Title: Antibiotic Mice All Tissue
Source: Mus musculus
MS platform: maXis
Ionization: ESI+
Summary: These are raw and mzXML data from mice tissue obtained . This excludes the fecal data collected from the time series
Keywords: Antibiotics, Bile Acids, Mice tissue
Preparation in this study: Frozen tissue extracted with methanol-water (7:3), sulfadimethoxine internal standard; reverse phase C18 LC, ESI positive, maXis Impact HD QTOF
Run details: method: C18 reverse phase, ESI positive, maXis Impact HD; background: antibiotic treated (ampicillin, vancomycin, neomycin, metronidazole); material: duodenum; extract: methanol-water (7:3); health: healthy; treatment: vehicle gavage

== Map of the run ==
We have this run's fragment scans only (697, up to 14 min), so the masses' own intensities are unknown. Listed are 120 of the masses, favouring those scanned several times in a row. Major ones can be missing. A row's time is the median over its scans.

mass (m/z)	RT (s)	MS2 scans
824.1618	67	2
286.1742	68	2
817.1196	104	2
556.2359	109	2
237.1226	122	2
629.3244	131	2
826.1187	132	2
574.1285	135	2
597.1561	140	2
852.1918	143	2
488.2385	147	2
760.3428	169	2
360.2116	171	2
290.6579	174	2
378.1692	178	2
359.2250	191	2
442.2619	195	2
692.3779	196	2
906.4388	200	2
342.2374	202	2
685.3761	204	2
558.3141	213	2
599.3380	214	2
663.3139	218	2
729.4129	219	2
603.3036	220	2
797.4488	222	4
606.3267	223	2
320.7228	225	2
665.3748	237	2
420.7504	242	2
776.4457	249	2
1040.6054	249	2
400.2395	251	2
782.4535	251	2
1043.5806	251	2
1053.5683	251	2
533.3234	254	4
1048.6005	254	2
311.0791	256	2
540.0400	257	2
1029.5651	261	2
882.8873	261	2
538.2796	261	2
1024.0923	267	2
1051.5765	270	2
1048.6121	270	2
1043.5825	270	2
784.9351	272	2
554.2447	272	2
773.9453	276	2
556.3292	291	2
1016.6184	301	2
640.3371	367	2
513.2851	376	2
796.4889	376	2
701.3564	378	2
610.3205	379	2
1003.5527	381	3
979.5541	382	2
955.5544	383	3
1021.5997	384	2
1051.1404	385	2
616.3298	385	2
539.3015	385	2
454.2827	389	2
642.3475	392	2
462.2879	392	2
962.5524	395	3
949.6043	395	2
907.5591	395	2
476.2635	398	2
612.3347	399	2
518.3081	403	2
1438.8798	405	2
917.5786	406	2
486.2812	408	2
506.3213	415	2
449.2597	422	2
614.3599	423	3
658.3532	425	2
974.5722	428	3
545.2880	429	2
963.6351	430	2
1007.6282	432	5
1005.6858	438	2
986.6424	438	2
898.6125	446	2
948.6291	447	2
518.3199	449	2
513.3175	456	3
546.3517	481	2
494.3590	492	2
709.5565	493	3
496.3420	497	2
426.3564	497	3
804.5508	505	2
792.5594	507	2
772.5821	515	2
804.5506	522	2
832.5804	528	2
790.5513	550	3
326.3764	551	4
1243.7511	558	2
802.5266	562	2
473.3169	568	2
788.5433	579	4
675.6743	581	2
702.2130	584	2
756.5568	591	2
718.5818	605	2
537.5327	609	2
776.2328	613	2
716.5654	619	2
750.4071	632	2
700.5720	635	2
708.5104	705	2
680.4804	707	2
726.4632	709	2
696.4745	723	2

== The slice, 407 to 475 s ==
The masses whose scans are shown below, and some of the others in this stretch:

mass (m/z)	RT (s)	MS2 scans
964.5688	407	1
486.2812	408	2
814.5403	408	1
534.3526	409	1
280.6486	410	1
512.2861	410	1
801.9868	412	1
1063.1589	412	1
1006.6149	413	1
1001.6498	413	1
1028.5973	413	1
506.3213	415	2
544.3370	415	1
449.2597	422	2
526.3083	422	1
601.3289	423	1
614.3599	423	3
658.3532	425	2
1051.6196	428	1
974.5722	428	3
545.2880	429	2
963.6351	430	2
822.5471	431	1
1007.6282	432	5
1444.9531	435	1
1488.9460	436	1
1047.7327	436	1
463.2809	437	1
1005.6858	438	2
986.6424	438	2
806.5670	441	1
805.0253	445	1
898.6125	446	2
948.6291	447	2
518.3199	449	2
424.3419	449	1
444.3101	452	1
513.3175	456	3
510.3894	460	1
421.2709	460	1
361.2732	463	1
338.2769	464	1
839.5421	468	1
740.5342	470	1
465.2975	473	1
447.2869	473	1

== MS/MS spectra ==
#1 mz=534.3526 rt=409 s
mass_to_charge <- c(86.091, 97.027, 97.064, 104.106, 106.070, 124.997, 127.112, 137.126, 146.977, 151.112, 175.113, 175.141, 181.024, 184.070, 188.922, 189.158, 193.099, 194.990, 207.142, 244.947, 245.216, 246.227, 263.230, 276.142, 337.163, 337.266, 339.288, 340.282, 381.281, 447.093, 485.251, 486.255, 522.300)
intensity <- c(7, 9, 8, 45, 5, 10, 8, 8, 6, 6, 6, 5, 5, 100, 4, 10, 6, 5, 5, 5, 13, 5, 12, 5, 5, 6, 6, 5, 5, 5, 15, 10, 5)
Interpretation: The ion is C27H53NO7P+.

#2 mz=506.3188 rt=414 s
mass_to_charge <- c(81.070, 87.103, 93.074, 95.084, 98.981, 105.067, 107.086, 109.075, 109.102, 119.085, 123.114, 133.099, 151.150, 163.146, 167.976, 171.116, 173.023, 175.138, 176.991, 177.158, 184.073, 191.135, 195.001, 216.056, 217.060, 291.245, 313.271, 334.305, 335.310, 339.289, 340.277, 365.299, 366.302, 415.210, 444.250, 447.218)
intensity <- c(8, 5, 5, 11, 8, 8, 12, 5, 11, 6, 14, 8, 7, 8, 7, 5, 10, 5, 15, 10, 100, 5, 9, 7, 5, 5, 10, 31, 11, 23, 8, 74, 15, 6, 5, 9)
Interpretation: Tentative composition C25H49NO7P+. A better scan would help confirm this.

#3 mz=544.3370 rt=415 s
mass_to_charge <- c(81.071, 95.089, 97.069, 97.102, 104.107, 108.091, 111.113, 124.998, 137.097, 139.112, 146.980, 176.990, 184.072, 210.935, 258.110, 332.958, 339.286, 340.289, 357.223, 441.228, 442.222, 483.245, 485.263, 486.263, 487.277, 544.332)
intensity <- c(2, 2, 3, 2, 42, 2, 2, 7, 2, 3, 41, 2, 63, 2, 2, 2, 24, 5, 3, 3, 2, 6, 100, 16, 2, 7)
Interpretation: Ion C26H52NNaO7P+, likely [M+Na]+ of C26H52NO7P; structure open. Likely class: Glycerophospholipids.
Annotated peaks: 104.107: C5H14NO+ | 146.980: C2H5NaO4P+ | 485.263: C23H43NaO7P+ loss of C3H9N | 544.332: precursor

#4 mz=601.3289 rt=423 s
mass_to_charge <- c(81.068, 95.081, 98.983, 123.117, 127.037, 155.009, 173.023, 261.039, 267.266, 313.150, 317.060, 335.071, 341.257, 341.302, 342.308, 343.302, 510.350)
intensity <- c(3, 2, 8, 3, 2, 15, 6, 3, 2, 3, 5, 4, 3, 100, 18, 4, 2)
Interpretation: Probably LPI 18:0, C27H53O12P, as [M+H]+.
Annotated peaks: 98.983: H4O4P+ | 155.009: C3H8O5P+ | 341.302: C21H41O3+

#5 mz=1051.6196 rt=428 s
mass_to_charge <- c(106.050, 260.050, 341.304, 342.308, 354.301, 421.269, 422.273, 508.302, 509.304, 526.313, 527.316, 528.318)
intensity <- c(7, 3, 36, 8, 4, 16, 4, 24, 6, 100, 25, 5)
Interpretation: The ion is C48H97N2O18P2+. Much of the strong signal is not assigned to this ion.

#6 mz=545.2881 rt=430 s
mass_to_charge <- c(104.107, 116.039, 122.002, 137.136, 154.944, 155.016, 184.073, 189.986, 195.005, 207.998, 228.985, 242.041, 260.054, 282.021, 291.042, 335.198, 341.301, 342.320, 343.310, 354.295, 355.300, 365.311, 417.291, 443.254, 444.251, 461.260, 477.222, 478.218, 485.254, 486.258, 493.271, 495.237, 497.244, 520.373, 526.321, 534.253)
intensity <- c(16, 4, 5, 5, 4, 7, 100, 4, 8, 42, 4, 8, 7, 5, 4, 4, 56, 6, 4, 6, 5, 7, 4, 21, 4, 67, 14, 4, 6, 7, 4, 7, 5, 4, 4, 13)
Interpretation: Neutral losses: C5H8 to 477.222. Small ions: 104.107 C5H14NO+.

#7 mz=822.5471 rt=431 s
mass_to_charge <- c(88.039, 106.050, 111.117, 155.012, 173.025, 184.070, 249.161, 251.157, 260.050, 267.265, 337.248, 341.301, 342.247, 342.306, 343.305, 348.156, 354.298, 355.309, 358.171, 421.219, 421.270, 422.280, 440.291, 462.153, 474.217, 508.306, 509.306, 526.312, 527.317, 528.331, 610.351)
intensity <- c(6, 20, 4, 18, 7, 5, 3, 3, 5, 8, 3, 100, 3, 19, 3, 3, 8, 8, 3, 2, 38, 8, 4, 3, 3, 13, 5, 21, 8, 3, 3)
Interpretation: Tentative composition C42H81NO12P+.

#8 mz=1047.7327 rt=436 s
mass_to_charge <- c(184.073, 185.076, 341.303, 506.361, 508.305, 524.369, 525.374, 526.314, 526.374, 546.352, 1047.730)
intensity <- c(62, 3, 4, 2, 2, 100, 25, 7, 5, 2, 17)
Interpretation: Tentative composition C52H109N2O14P2+. Much of the strong signal is not assigned to this ion.

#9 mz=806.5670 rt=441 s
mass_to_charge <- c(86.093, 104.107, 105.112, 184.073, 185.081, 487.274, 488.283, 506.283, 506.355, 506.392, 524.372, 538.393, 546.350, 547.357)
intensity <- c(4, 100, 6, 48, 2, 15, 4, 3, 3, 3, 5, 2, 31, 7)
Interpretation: Ion C46H81NO8P+, likely [M+H]+ of C46H80NO8P; structure open. Likely class: Glycerophospholipids. A better scan would help confirm this.
Annotated peaks: 104.107: C5H14NO+ | 184.073: C5H15NO4P+ | 546.350: C28H53NO7P+

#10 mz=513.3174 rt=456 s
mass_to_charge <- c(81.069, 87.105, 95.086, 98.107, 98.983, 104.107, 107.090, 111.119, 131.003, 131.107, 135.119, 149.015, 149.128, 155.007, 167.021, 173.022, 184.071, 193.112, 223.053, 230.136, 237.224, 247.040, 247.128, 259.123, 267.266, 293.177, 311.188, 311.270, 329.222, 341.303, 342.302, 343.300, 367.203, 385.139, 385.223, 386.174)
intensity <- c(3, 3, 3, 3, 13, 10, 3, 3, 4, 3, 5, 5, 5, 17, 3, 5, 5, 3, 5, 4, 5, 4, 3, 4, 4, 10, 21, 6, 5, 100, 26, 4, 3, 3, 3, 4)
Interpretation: Tentatively the lipid LPG 18:0 (C24H49O9P, [M+H]+).
Annotated peaks: 98.983: H4O4P+ | 341.303: C21H41O3+

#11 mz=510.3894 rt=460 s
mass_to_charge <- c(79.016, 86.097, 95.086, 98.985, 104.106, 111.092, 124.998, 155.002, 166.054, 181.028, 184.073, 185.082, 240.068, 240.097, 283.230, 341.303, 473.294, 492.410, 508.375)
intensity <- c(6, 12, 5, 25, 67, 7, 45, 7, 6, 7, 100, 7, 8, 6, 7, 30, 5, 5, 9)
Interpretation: Probably LPC O-18:0, C26H56NO6P, as [M+H]+.
Annotated peaks: 86.097: C5H12N+ | 95.086: C7H11+ | 98.985: H4O4P+ | 104.106: C5H14NO+ | 124.998: C2H6O4P+ | 184.073: C5H15NO4P+ | 240.097: C8H19NO5P+ | 341.303: C21H41O3+

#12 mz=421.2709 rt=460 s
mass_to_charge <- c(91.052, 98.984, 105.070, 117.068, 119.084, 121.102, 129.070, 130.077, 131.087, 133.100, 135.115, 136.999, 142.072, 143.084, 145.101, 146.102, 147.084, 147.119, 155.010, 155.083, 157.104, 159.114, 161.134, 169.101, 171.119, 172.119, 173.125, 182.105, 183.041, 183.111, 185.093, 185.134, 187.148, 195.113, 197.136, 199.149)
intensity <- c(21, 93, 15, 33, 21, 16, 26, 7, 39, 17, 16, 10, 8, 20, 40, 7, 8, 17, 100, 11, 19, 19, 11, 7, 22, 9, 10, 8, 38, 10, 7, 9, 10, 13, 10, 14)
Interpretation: Small ions: 169.101 C13H13+, 145.101 C11H13+, 129.070 C10H9+, 105.070 C8H9+.

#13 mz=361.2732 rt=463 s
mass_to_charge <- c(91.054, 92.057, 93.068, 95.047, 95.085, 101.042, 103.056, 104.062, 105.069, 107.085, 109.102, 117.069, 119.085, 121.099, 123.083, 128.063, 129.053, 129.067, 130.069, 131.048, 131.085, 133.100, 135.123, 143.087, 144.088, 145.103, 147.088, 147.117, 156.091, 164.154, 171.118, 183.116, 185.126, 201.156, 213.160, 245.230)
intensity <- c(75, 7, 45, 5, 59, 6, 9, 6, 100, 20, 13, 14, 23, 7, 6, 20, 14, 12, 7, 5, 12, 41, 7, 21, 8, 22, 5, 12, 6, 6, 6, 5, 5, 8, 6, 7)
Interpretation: The ion is C23H37O3+.
Ranked candidates for C23H36O3 [M+H]+: O-Arachidonoyl Glycidol, CCCCCC=CCC=CCC=CCC=CCCCC(=O)OCC1CO1, p=6% | something else, p=94%
Annotated peaks: 91.054: C7H7+ | 95.085: C7H11+ | 105.069: C8H9+ | 107.085: C8H11+ | 109.102: C8H13+ | 117.069: C9H9+ | 119.085: C9H11+ | 121.099: C9H13+ | 128.063: C10H8+• | 129.053: C6H9O3+ | 131.048: C9H7O+ | 131.085: C10H11+ | 133.100: C10H13+ | 147.117: C11H15+ | 183.116: C14H15+

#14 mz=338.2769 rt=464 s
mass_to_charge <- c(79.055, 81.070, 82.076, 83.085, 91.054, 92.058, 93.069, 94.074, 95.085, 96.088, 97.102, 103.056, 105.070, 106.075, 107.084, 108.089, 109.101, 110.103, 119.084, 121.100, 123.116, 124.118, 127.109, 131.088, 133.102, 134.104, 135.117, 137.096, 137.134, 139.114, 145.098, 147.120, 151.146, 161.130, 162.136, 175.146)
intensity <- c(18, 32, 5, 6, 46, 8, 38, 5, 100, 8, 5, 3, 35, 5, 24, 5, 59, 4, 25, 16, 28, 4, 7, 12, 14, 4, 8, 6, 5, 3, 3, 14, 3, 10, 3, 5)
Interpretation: Small ions: 137.096 C9H13O+, 135.117 C10H15+, 121.100 C9H13+, 109.101 C8H13+, 105.070 C8H9+, 97.102 C7H13+, 95.085 C7H11+, 93.069 C7H9+, 91.054 C7H7+, 83.085 C6H11+, 81.070 C6H9+, 79.055 C6H7+.

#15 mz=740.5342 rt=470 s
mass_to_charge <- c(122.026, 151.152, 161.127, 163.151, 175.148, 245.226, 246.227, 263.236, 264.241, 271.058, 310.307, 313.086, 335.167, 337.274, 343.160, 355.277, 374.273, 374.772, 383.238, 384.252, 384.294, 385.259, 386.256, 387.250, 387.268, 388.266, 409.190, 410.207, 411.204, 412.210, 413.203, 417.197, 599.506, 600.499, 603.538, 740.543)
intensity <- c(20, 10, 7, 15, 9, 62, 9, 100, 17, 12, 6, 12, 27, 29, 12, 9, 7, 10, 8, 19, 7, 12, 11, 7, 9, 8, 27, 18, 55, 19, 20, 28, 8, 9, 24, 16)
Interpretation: Tentative composition C42H76O8P+. The selected precursor is its M+1 isotope peak.

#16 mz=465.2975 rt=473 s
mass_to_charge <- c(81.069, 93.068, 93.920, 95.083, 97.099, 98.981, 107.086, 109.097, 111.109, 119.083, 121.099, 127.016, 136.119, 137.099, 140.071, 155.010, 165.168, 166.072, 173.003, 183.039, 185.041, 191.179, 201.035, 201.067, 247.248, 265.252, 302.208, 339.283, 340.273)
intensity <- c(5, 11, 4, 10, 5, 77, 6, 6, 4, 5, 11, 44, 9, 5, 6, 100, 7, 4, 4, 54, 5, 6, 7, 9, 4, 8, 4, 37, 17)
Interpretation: Tentative composition C23H46O7P+. A better scan would help confirm this.

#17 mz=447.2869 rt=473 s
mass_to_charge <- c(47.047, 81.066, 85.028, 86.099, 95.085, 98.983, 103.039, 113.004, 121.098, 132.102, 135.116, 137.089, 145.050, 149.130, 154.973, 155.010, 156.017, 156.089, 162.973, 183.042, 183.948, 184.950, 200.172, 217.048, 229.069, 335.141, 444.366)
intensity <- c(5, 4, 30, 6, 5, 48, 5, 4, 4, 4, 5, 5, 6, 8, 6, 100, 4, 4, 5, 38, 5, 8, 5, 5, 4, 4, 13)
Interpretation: Probably LPA 20:1, C23H45O7P, as [M+H-H2O]+.
Annotated peaks: 85.028: C4H5O2+ | 95.085: C7H11+ | 98.983: H4O4P+ | 103.039: C4H7O3+ | 135.116: C10H15+ | 154.973: C2H4O6P+ | 155.010: C3H8O5P+

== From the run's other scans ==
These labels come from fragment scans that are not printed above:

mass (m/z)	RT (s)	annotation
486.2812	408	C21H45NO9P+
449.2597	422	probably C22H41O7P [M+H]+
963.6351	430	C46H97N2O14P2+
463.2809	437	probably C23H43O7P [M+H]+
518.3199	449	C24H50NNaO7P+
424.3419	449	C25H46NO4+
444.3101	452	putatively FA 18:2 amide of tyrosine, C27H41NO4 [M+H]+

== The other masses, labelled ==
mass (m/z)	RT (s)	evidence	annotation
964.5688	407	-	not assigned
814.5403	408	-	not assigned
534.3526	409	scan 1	probably C27H53NO7P+
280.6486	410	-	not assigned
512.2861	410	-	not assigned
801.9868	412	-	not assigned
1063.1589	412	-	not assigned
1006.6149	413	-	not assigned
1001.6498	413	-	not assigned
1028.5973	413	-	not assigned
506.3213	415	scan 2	tentatively C25H49NO7P+
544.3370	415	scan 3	probably C26H52NO7P [M+Na]+
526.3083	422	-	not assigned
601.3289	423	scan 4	likely LPI 18:0, C27H53O12P [M+H]+
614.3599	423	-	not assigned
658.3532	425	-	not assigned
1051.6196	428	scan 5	probably C48H97N2O18P2+ (the spectrum may be mixed)
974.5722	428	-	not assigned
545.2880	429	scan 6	not assigned
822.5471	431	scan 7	tentatively C42H81NO12P+
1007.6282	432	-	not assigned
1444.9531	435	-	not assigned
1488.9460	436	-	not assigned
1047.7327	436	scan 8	tentatively C52H109N2O14P2+ (the spectrum may be mixed)
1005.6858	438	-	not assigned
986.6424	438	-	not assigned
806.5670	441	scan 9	probably C46H80NO8P [M+H]+
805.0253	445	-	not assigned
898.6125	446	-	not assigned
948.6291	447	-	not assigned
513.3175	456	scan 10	tentatively LPG 18:0, C24H49O9P [M+H]+
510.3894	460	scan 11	likely LPC O-18:0, C26H56NO6P [M+H]+
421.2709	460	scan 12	not assigned
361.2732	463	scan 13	C23H37O3+
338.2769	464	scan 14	not assigned
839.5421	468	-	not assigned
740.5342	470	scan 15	perhaps an isotope peak of C42H76O8P+
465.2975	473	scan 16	tentatively C23H46O7P+
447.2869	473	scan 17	likely LPA 20:1, C23H45O7P [M+H-H2O]+